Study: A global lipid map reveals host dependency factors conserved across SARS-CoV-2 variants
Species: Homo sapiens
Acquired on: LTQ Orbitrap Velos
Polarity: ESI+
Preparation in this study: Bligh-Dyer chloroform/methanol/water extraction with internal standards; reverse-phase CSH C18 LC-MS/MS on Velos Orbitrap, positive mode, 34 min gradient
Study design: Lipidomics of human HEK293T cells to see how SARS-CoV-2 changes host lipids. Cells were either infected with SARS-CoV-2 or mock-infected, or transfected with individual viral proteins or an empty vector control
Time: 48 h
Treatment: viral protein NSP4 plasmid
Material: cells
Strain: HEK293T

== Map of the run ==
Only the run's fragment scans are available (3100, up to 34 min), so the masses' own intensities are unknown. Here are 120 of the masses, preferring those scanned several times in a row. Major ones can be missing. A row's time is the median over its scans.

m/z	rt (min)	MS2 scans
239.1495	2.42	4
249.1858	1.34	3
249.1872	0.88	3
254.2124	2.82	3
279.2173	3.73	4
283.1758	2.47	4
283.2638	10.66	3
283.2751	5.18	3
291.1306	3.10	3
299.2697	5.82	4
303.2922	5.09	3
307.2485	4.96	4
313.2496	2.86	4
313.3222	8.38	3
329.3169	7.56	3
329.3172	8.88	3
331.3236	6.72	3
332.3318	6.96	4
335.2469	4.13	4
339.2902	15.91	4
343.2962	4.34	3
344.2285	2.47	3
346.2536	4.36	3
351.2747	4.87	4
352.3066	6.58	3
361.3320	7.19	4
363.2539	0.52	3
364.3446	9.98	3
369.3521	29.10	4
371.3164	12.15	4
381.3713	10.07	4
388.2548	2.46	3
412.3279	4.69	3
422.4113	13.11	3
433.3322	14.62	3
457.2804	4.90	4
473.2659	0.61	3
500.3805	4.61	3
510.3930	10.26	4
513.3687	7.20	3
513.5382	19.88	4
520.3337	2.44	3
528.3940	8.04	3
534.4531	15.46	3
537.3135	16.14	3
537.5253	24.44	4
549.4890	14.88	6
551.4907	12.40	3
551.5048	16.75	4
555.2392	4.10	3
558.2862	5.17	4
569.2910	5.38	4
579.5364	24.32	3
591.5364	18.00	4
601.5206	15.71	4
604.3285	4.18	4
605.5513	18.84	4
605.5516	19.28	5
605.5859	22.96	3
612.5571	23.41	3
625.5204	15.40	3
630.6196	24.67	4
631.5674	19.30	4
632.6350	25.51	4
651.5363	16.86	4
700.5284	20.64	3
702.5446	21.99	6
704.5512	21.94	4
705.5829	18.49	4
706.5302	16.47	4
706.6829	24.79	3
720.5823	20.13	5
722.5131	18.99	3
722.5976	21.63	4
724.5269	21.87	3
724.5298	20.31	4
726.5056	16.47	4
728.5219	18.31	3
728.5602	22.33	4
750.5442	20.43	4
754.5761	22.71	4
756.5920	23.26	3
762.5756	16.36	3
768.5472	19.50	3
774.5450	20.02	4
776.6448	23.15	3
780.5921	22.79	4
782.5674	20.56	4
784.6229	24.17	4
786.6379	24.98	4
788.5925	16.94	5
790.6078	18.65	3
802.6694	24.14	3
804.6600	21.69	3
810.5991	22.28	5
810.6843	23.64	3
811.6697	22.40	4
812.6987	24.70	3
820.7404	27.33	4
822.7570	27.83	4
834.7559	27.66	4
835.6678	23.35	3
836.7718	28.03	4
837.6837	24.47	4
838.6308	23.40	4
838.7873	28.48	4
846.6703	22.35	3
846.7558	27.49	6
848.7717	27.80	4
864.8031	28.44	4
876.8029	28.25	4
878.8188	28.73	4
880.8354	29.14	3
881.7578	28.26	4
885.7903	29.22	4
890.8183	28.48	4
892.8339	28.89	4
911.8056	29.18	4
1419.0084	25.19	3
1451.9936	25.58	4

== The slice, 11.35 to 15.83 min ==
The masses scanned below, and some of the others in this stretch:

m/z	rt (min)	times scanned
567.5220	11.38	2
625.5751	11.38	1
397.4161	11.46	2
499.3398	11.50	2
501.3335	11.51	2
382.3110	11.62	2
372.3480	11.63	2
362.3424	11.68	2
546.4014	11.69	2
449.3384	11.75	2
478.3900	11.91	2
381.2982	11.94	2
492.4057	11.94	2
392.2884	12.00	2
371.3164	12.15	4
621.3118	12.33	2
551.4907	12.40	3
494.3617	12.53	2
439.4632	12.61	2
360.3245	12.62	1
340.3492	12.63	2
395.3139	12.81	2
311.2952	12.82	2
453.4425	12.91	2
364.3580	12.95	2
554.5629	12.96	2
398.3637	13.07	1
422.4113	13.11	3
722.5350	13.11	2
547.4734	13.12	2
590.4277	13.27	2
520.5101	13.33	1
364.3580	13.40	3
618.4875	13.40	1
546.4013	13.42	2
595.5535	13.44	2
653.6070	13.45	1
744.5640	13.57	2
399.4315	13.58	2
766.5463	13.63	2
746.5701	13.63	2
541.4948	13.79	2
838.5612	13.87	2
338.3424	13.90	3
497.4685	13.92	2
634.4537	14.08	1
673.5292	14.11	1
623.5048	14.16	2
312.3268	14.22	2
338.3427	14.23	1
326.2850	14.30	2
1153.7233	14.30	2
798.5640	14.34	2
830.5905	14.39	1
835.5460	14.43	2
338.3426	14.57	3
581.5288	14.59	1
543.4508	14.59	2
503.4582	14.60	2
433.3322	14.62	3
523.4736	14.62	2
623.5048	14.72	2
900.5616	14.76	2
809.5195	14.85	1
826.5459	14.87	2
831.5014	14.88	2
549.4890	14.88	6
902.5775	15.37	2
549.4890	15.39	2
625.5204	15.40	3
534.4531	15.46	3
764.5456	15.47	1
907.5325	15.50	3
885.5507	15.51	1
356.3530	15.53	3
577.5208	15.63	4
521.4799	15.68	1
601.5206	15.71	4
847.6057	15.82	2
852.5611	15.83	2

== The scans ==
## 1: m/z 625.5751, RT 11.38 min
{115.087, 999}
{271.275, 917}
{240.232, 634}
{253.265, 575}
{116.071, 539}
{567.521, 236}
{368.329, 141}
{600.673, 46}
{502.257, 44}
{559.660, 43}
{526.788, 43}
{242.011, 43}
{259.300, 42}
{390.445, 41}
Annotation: Low-mass fragments fit 116.071 C5H10NO2+, 115.087 C5H11N2O+.

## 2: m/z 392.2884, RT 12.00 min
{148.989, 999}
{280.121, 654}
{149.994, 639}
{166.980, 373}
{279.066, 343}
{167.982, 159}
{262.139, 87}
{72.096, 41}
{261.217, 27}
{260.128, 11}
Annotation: Tentative composition C24H39O4+. The selected precursor is its M+1 isotope peak.

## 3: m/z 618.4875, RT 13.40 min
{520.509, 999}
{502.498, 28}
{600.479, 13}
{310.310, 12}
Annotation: Tentatively the lipid CerP 34:1;O2 (C34H68NO6P, [M+H]+). Confidence 0.67.
Fragment ions:
- m/z 520.509 C34H66NO2+ loss of H3PO4

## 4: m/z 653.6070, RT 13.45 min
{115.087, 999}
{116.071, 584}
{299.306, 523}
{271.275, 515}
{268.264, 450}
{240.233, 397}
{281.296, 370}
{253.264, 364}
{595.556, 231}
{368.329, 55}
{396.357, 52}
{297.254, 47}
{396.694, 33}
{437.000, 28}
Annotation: Low-mass fragments fit 116.071 C5H10NO2+, 115.087 C5H11N2O+.

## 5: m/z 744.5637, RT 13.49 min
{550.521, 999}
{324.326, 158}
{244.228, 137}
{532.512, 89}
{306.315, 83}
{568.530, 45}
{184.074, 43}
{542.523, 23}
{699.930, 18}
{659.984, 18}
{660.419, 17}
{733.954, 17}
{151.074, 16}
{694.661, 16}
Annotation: Ion C41H78NO10+, likely [M+H]+ of C41H77NO10; structure open. Confidence 0.91. Likely class: Sphingolipids.
Candidates for C41H77NO10 [M+H]+, with the chance of each:
- CCCCCCCCCCCCC(O)C(=O)NC(COC1OC(C(=O)O)C(O)C(O)C1O)C(O)CCCCCCCCCC1CC1CCCCCC: 50%
- not listed: 50%
Fragment ions:
- m/z 568.530 C35H70NO4+ loss of C6H8O6
- m/z 550.521 C35H68NO3+ loss of C6H10O7
- m/z 532.512 C35H66NO2+
- m/z 324.326 C21H42NO+
- m/z 306.315 C21H40N+
- m/z 244.228 C14H30NO2+

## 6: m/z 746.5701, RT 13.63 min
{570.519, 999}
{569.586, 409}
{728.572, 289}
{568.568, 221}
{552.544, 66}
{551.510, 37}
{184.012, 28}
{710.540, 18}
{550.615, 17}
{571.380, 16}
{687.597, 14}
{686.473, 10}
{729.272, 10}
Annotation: [M+H]+ of C41H80NO8P; a weak lead is CCCCCCCCCCCC=CCCCCC(=O)OCC(O)COP(=O)(O)OCCNC(=O)CCCCCCCCCCCCCCCCC or something close to it. Confidence 0.50. Likely class: Glycerophospholipids.
Fragment ions:
- m/z 569.586 C37H77O3+ loss of C4H4NO5P
- m/z 568.568 C36H74NO3+ loss of C5H7O5P

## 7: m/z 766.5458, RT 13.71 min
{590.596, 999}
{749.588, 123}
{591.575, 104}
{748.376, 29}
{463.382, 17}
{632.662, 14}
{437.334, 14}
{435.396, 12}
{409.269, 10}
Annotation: Composition C41H77NNaO10+; not identified further. Another ion of the same compound would help confirm this. Much of the strong signal is not assigned to this ion.

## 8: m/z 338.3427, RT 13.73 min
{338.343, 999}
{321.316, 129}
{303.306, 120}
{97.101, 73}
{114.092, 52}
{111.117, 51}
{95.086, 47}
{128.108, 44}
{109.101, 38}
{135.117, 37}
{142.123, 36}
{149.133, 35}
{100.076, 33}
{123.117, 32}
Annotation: Lipid FA 22:1 amide (C22H43NO, [M+H]+), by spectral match. Class: fatty acid amide.
Fragment ions:
- m/z 338.343 precursor
- m/z 321.316 C22H41O+ loss of NH3
- m/z 303.306 C22H39+ loss of H2O + NH3
- m/z 149.133 C11H17+
- m/z 142.123 C8H16NO+ loss of C14H28
- m/z 135.117 C10H15+
- m/z 128.108 C7H14NO+
- m/z 123.117 C9H15+
- m/z 114.092 C6H12NO+
- m/z 111.117 C8H15+
- m/z 109.101 C8H13+
- m/z 100.076 C5H10NO+
- m/z 97.101 C7H13+
- m/z 95.086 C7H11+

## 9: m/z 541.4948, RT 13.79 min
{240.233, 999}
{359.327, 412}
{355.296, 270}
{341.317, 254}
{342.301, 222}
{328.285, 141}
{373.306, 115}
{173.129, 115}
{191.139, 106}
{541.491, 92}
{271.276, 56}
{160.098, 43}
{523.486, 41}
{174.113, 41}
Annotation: Ion C32H65N2O4+, likely [M+H]+ of C32H64N2O4; structure open. Confidence 0.93. Likely class: Fatty Acyls.
Fragment ions:
- m/z 541.491 precursor
- m/z 523.486 C32H63N2O3+ loss of H2O
- m/z 373.306 C20H41N2O4+ loss of C12H24
- m/z 359.327 C20H43N2O3+ loss of C12H22O
- m/z 355.296 C20H39N2O3+ loss of C12H26O
- m/z 342.301 C20H40NO3+ loss of C12H25NO
- m/z 341.317 C20H41N2O2+
- m/z 328.285 C19H38NO3+
- m/z 271.276 C16H35N2O+
- m/z 240.233 C15H30NO+
- m/z 191.139 C8H19N2O3+
- m/z 174.113 C8H16NO3+
- m/z 173.129 C8H17N2O2+

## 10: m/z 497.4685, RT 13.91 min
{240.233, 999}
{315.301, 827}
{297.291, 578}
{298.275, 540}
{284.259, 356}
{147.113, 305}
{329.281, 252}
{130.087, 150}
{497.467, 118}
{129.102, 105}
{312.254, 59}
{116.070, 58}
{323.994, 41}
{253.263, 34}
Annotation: Ion C30H61N2O3+, likely [M+H]+ of C30H60N2O3; structure open. Confidence 0.94. Likely class: Fatty Acyls.
Fragment ions:
- m/z 497.467 precursor
- m/z 329.281 C18H37N2O3+ loss of C12H24
- m/z 315.301 C18H39N2O2+ loss of C12H22O
- m/z 312.254 C18H34NO3+ loss of C12H27N
- m/z 298.275 C18H36NO2+ loss of C12H25NO
- m/z 297.291 C18H37N2O+
- m/z 284.259 C17H34NO2+
- m/z 240.233 C15H30NO+
- m/z 147.113 C6H15N2O2+
- m/z 130.087 C6H12NO2+
- m/z 129.102 C6H13N2O+
- m/z 116.070 C5H10NO2+

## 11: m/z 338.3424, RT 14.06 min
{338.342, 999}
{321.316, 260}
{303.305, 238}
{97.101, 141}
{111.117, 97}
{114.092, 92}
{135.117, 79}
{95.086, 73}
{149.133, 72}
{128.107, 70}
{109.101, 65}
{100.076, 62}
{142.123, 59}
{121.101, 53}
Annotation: Lipid FA 22:1 amide (C22H43NO, [M+H]+), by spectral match. Belongs to fatty acid amide.
Fragment ions:
- m/z 338.342 precursor
- m/z 321.316 C22H41O+ loss of NH3
- m/z 303.305 C22H39+ loss of H2O + NH3
- m/z 149.133 C11H17+
- m/z 142.123 C8H16NO+ loss of C14H28
- m/z 135.117 C10H15+
- m/z 128.107 C7H14NO+
- m/z 121.101 C9H13+
- m/z 114.092 C6H12NO+
- m/z 111.117 C8H15+
- m/z 109.101 C8H13+
- m/z 97.101 C7H13+

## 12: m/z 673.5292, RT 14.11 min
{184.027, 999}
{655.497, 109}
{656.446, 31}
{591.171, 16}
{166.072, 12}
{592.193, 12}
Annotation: Tentative composition C37H74N2O6P+.

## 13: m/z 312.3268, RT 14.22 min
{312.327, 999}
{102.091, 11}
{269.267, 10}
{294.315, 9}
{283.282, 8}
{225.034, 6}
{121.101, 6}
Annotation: Composition C20H42NO+; not identified further. Confidence 0.97.
Fragment ions:
- m/z 312.327 precursor
- m/z 294.315 C20H40N+ loss of H2O
- m/z 121.101 C9H13+
- m/z 102.091 C5H12NO+

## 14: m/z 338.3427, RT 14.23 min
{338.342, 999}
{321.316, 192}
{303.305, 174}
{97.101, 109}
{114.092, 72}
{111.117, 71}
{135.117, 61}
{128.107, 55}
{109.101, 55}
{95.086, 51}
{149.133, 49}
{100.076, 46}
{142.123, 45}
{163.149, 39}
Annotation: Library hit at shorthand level: FA 22:1 amide | C22H43NO | [M+H]+. Double-bond position and branching are not determined. Belongs to fatty acid amide.
Fragment ions:
- m/z 338.342 precursor
- m/z 321.316 C22H41O+ loss of NH3
- m/z 303.305 C22H39+ loss of H2O + NH3
- m/z 163.149 C12H19+
- m/z 149.133 C11H17+
- m/z 142.123 C8H16NO+ loss of C14H28
- m/z 135.117 C10H15+
- m/z 128.107 C7H14NO+
- m/z 114.092 C6H12NO+
- m/z 111.117 C8H15+
- m/z 109.101 C8H13+
- m/z 97.101 C7H13+

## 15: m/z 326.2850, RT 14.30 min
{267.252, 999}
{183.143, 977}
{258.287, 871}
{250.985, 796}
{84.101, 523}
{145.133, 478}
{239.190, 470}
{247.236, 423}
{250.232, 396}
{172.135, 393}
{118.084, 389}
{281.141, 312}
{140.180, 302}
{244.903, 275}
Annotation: Tentative composition C23H36N+. A better scan would help confirm this. Much of the strong signal is not assigned to this ion.

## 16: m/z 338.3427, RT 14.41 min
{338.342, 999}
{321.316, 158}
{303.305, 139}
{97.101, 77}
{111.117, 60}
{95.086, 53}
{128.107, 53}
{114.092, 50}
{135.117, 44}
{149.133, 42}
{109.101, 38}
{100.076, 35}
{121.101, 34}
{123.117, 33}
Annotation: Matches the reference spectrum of FA 22:1 amide: C22H43NO, ion [M+H]+. Compound class: fatty acid amide.
Fragment ions:
- m/z 338.342 precursor
- m/z 321.316 C22H41O+ loss of NH3
- m/z 303.305 C22H39+ loss of H2O + NH3
- m/z 149.133 C11H17+
- m/z 135.117 C10H15+
- m/z 128.107 C7H14NO+
- m/z 123.117 C9H15+
- m/z 121.101 C9H13+
- m/z 114.092 C6H12NO+
- m/z 111.117 C8H15+
- m/z 109.101 C8H13+
- m/z 97.101 C7H13+

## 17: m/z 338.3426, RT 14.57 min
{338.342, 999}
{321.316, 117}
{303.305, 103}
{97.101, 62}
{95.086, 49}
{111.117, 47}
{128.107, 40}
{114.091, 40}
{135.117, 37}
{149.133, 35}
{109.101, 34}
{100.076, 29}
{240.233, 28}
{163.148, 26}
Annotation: [M+H]+ of FA 22:1 amide, C22H43NO; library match, given at the level the spectrum supports. Compound class: fatty acid amide.
Fragment ions:
- m/z 338.342 precursor
- m/z 321.316 C22H41O+ loss of NH3
- m/z 303.305 C22H39+ loss of H2O + NH3
- m/z 240.233 C15H30NO+ loss of C7H14
- m/z 163.148 C12H19+
- m/z 149.133 C11H17+
- m/z 135.117 C10H15+
- m/z 128.107 C7H14NO+
- m/z 114.091 C6H12NO+
- m/z 111.117 C8H15+
- m/z 109.101 C8H13+
- m/z 100.076 C5H10NO+
- m/z 97.101 C7H13+
- m/z 95.086 C7H11+

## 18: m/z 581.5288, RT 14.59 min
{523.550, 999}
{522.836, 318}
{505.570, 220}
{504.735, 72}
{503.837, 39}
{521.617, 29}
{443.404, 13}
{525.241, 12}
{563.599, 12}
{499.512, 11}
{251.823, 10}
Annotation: Reads as inorganic or metal-containing ion. Confidence 0.65.

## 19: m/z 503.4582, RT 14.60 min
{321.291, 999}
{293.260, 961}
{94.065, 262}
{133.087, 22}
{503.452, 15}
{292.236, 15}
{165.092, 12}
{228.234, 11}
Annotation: Ion C32H59N2O2+; neutral C32H58N2O2, RDBE 5; structure open.
Fragment ions:
- m/z 321.291 C20H37N2O+ loss of C12H22O
- m/z 293.260 C18H33N2O+
- m/z 94.065 C6H8N+

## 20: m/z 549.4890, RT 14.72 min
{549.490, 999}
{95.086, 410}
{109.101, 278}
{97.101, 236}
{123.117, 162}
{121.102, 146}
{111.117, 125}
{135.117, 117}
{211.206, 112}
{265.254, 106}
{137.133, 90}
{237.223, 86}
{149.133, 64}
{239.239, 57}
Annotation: Ion C35H65O4+, likely [M+H-H2O]+ of C35H66O5; structure open. Confidence 0.91. Likely class: Glycerolipids.
Fragment ions:
- m/z 549.490 precursor
- m/z 265.254 C18H33O+
- m/z 211.206 C14H27O+
- m/z 149.133 C11H17+
- m/z 137.133 C10H17+
- m/z 135.117 C10H15+
- m/z 123.117 C9H15+
- m/z 121.102 C9H13+
- m/z 111.117 C8H15+
- m/z 109.101 C8H13+
- m/z 97.101 C7H13+
- m/z 95.086 C7H11+

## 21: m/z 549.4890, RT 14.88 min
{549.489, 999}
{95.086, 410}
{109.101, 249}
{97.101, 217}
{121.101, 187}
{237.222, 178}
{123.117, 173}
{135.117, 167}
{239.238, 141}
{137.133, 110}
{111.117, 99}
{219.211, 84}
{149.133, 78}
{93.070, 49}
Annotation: Ion C35H65O4+, likely [M+H-H2O]+ of C35H66O5; structure open. Confidence 0.92. Likely class: Glycerolipids.
Fragment ions:
- m/z 549.489 precursor
- m/z 239.238 C16H31O+
- m/z 237.222 C16H29O+
- m/z 219.211 C16H27+
- m/z 149.133 C11H17+
- m/z 137.133 C10H17+
- m/z 135.117 C10H15+
- m/z 123.117 C9H15+
- m/z 121.101 C9H13+
- m/z 111.117 C8H15+
- m/z 109.101 C8H13+
- m/z 97.101 C7H13+
- m/z 95.086 C7H11+
- m/z 93.070 C7H9+

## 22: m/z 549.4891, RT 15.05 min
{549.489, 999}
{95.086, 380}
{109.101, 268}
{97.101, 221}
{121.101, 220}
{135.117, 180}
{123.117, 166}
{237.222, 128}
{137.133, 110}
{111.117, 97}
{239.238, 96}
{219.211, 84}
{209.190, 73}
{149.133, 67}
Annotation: Composition C35H65O4+; not identified further. Confidence 0.99. Likely class: Glycerolipids.
Fragment ions:
- m/z 549.489 precursor
- m/z 239.238 C16H31O+
- m/z 237.222 C16H29O+
- m/z 219.211 C16H27+
- m/z 209.190 C14H25O+
- m/z 149.133 C11H17+
- m/z 137.133 C10H17+
- m/z 135.117 C10H15+
- m/z 123.117 C9H15+
- m/z 121.101 C9H13+
- m/z 111.117 C8H15+
- m/z 109.101 C8H13+
- m/z 97.101 C7H13+
- m/z 95.086 C7H11+

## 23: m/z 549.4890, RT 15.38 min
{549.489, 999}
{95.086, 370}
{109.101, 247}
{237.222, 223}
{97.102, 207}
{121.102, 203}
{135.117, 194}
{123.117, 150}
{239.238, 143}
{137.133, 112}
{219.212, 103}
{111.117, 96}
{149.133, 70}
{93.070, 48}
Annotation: Composition C35H65O4+; not identified further. Confidence 0.99. Likely class: Glycerolipids.
Fragment ions:
- m/z 549.489 precursor
- m/z 239.238 C16H31O+
- m/z 237.222 C16H29O+
- m/z 219.212 C16H27+
- m/z 149.133 C11H17+
- m/z 137.133 C10H17+
- m/z 135.117 C10H15+
- m/z 123.117 C9H15+
- m/z 121.102 C9H13+
- m/z 111.117 C8H15+
- m/z 109.101 C8H13+
- m/z 97.102 C7H13+
- m/z 95.086 C7H11+
- m/z 93.070 C7H9+

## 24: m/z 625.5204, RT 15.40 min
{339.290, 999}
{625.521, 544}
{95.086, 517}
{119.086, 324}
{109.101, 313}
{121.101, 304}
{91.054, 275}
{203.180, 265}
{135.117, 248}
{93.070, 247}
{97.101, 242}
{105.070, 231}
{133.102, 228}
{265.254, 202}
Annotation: Ion C41H69O4+, likely [M+H-H2O]+ of C41H70O5; structure open. Confidence 0.98. Likely class: Glycerolipids.
Fragment ions:
- m/z 625.521 precursor
- m/z 339.290 C21H39O3+
- m/z 265.254 C18H33O+
- m/z 203.180 C15H23+
- m/z 135.117 C10H15+
- m/z 133.102 C10H13+
- m/z 121.101 C9H13+
- m/z 119.086 C9H11+
- m/z 109.101 C8H13+
- m/z 105.070 C8H9+
- m/z 97.101 C7H13+
- m/z 95.086 C7H11+
- m/z 93.070 C7H9+
- m/z 91.054 C7H7+

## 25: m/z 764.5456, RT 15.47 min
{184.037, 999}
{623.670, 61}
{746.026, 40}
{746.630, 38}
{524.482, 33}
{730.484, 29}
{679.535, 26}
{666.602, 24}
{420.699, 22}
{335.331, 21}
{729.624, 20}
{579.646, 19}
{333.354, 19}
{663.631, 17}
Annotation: Ion C40H79NO10P+, likely [M+H]+ of C40H78NO10P; structure open. Confidence 0.76. Likely class: Glycerophospholipids. A better scan would help confirm this.
Fragment ions:
- m/z 184.037 C4H11NO5P+

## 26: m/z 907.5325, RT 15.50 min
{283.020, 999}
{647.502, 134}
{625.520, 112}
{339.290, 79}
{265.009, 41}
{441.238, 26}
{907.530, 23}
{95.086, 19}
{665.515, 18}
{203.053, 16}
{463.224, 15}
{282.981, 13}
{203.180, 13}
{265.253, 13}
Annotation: Ion C47H81NaO13P+, likely [M+Na]+ of C47H81O13P; structure open. Confidence 0.98. Likely class: Glycerophospholipids.
Fragment ions:
- m/z 907.530 precursor
- m/z 339.290 C21H39O3+
- m/z 283.020 C6H13NaO9P+
- m/z 265.009 C6H11NaO8P+

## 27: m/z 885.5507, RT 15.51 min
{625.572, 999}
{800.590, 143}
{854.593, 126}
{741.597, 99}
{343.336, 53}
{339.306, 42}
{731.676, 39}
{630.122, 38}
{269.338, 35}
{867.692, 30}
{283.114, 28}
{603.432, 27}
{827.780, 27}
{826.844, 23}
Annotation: Elutes with scan 26, and together they fit one molecule, C47H81O13P, as [M+Na]+ there and [M+H]+ here. Tentatively the lipid PI 38:5 (C47H81O13P, [M+H]+). A better scan would help confirm this. Confidence 0.69.
Fragment ions:
- m/z 625.572 C46H73+
- m/z 343.336 C25H43+
- m/z 339.306 C25H39+

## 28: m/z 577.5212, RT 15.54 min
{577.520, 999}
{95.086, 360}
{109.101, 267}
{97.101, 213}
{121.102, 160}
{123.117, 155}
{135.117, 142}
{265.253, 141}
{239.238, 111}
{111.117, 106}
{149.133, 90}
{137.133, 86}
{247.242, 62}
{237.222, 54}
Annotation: Composition C37H69O4+; not identified further. Confidence 1.00. Likely class: Glycerolipids.
Fragment ions:
- m/z 577.520 precursor
- m/z 265.253 C18H33O+
- m/z 247.242 C18H31+
- m/z 239.238 C16H31O+
- m/z 237.222 C16H29O+
- m/z 149.133 C11H17+
- m/z 137.133 C10H17+
- m/z 135.117 C10H15+
- m/z 123.117 C9H15+
- m/z 121.102 C9H13+
- m/z 111.117 C8H15+
- m/z 109.101 C8H13+
- m/z 97.101 C7H13+
- m/z 95.086 C7H11+

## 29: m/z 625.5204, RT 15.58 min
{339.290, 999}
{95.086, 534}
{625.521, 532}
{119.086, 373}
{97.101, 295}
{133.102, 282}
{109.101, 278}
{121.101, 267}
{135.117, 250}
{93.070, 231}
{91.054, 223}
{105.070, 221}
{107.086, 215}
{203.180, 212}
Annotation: Ion C41H69O4+, likely [M+H-H2O]+ of C41H70O5; structure open. Confidence 0.98. Likely class: Glycerolipids.
Fragment ions:
- m/z 625.521 precursor
- m/z 339.290 C21H39O3+
- m/z 203.180 C15H23+
- m/z 135.117 C10H15+
- m/z 133.102 C10H13+
- m/z 121.101 C9H13+
- m/z 119.086 C9H11+
- m/z 109.101 C8H13+
- m/z 107.086 C8H11+
- m/z 105.070 C8H9+
- m/z 97.101 C7H13+
- m/z 95.086 C7H11+
- m/z 93.070 C7H9+
- m/z 91.054 C7H7+

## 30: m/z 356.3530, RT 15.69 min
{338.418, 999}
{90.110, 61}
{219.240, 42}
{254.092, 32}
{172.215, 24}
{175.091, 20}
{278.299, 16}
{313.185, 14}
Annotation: Composition C22H46NO2+; not identified further. Much of the strong signal is not assigned to this ion.

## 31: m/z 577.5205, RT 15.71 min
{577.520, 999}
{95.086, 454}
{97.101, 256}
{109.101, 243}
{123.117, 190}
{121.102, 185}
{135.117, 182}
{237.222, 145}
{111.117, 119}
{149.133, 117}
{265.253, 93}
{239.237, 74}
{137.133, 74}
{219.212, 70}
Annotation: Composition C37H69O4+; not identified further. Confidence 1.00. Likely class: Glycerolipids.
Fragment ions:
- m/z 577.520 precursor
- m/z 265.253 C18H33O+
- m/z 239.237 C16H31O+
- m/z 237.222 C16H29O+
- m/z 219.212 C16H27+
- m/z 149.133 C11H17+
- m/z 137.133 C10H17+
- m/z 135.117 C10H15+
- m/z 123.117 C9H15+
- m/z 121.102 C9H13+
- m/z 111.117 C8H15+
- m/z 109.101 C8H13+
- m/z 97.101 C7H13+
- m/z 95.086 C7H11+

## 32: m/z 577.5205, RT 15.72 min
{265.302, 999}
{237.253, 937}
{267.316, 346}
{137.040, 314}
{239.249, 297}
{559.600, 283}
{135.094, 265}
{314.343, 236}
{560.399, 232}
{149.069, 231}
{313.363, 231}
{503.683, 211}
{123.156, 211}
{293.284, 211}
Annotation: Tentative composition C37H69O4+. Much of the strong signal is not assigned to this ion.

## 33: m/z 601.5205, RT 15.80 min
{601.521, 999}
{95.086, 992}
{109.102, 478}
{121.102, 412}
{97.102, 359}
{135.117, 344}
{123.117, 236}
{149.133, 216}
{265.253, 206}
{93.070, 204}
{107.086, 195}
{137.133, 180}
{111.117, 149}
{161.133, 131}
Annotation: Ion C39H69O4+, likely [M+H-H2O]+ of C39H70O5; structure open. Confidence 0.92. Likely class: Glycerolipids.
Fragment ions:
- m/z 601.521 precursor
- m/z 265.253 C18H33O+
- m/z 161.133 C12H17+
- m/z 149.133 C11H17+
- m/z 137.133 C10H17+
- m/z 135.117 C10H15+
- m/z 123.117 C9H15+
- m/z 121.102 C9H13+
- m/z 111.117 C8H15+
- m/z 109.102 C8H13+
- m/z 107.086 C8H11+
- m/z 97.102 C7H13+
- m/z 95.086 C7H11+
- m/z 93.070 C7H9+

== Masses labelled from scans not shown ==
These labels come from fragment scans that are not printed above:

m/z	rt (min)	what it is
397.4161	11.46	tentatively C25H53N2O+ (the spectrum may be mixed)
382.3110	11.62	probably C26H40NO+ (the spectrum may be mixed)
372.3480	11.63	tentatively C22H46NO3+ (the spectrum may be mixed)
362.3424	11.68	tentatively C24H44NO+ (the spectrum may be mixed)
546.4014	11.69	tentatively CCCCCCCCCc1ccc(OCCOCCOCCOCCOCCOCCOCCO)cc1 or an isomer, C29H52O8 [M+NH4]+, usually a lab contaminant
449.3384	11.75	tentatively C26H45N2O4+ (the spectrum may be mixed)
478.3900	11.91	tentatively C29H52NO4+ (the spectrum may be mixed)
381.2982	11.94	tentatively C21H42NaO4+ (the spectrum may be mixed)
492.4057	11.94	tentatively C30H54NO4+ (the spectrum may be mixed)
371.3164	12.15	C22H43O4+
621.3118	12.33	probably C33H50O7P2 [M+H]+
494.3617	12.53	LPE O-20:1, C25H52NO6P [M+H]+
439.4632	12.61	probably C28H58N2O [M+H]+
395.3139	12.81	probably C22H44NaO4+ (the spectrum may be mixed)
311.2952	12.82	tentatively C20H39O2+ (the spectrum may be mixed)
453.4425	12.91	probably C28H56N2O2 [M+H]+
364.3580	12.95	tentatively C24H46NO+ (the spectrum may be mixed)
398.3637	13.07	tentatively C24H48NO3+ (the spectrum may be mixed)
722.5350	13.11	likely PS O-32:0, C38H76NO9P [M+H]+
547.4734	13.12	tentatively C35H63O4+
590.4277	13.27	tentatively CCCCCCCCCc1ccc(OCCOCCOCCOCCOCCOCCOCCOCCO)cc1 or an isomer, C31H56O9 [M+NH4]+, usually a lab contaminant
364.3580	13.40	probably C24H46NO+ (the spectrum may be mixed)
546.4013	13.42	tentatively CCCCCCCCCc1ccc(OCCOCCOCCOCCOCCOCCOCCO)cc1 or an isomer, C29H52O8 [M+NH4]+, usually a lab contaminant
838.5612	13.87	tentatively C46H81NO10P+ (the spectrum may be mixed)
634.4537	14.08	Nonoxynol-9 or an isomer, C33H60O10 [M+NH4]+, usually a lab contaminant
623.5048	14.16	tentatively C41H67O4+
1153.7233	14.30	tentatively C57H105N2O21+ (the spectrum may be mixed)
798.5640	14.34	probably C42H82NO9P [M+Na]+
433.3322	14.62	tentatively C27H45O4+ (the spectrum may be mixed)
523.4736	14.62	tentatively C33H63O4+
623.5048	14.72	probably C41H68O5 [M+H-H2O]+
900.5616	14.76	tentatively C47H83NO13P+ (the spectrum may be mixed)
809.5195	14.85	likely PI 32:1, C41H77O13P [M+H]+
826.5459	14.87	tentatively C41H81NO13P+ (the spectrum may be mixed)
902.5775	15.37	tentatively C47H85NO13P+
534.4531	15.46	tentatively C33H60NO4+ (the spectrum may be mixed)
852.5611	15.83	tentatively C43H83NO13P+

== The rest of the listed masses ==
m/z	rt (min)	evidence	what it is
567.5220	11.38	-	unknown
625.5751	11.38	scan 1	unknown
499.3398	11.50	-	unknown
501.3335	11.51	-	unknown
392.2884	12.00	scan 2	perhaps an isotope peak of C24H39O4+
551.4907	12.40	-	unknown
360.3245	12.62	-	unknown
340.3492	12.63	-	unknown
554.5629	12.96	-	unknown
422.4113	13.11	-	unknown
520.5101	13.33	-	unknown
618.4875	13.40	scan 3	tentatively CerP 34:1;O2, C34H68NO6P [M+H]+
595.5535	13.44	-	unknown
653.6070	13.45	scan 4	unknown
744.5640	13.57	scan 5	probably C41H77NO10 [M+H]+
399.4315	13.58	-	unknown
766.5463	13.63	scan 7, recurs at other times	probably C41H77NNaO10+ (the spectrum may be mixed) (perhaps background, or a peak's tail)
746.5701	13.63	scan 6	tentatively CCCCCCCCCCCC=CCCCCC(=O)OCC(O)COP(=O)(O)OCCNC(=O)CCCCCCCCCCCCCCCCC or an isomer, C41H80NO8P [M+H]+
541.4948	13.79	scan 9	probably C32H64N2O4 [M+H]+
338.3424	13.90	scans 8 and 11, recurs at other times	putatively FA 22:1 amide, C22H43NO [M+H]+, usually a lab contaminant (perhaps background, or a peak's tail)
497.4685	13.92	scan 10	probably C30H60N2O3 [M+H]+
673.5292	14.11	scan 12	tentatively C37H74N2O6P+
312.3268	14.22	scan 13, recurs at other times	C20H42NO+ (perhaps background, or a peak's tail)
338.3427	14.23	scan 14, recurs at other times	putatively FA 22:1 amide, C22H43NO [M+H]+, usually a lab contaminant (perhaps background, or a peak's tail)
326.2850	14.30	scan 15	tentatively C23H36N+ (the spectrum may be mixed)
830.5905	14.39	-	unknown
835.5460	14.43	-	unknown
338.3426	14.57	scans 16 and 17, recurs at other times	putatively FA 22:1 amide, C22H43NO [M+H]+, usually a lab contaminant (perhaps background, or a peak's tail)
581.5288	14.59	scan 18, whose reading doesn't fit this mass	unknown
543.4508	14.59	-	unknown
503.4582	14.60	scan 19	C32H59N2O2+
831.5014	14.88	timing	probably [M+Na]+ of the molecule that gives 809.5195 (likely PI 32:1)
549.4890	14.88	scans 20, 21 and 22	probably C35H66O5 [M+H-H2O]+
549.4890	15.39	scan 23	C35H65O4+
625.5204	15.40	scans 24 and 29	probably C41H70O5 [M+H-H2O]+
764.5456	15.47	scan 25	probably C40H78NO10P [M+H]+
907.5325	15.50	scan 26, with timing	probably [M+Na]+ of the molecule that gives 885.5507 (tentatively PI 38:5)
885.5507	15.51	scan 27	tentatively PI 38:5, C47H81O13P [M+H]+
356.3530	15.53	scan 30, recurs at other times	probably C22H46NO2+ (the spectrum may be mixed) (perhaps background, or a peak's tail)
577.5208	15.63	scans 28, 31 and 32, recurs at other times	C37H69O4+ (perhaps background, or a peak's tail)
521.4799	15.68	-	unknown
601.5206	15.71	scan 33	probably C39H70O5 [M+H-H2O]+
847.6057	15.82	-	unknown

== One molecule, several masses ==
- At 14.85 min, 2 masses probably come from one molecule, likely PI 32:1 (C41H77O13P): 809.5195 [M+H]+ and 831.5014 [M+Na]+.
- At 15.51 min, 2 masses probably come from one molecule, tentatively PI 38:5 (C47H81O13P): 885.5507 [M+H]+ and 907.5325 [M+Na]+.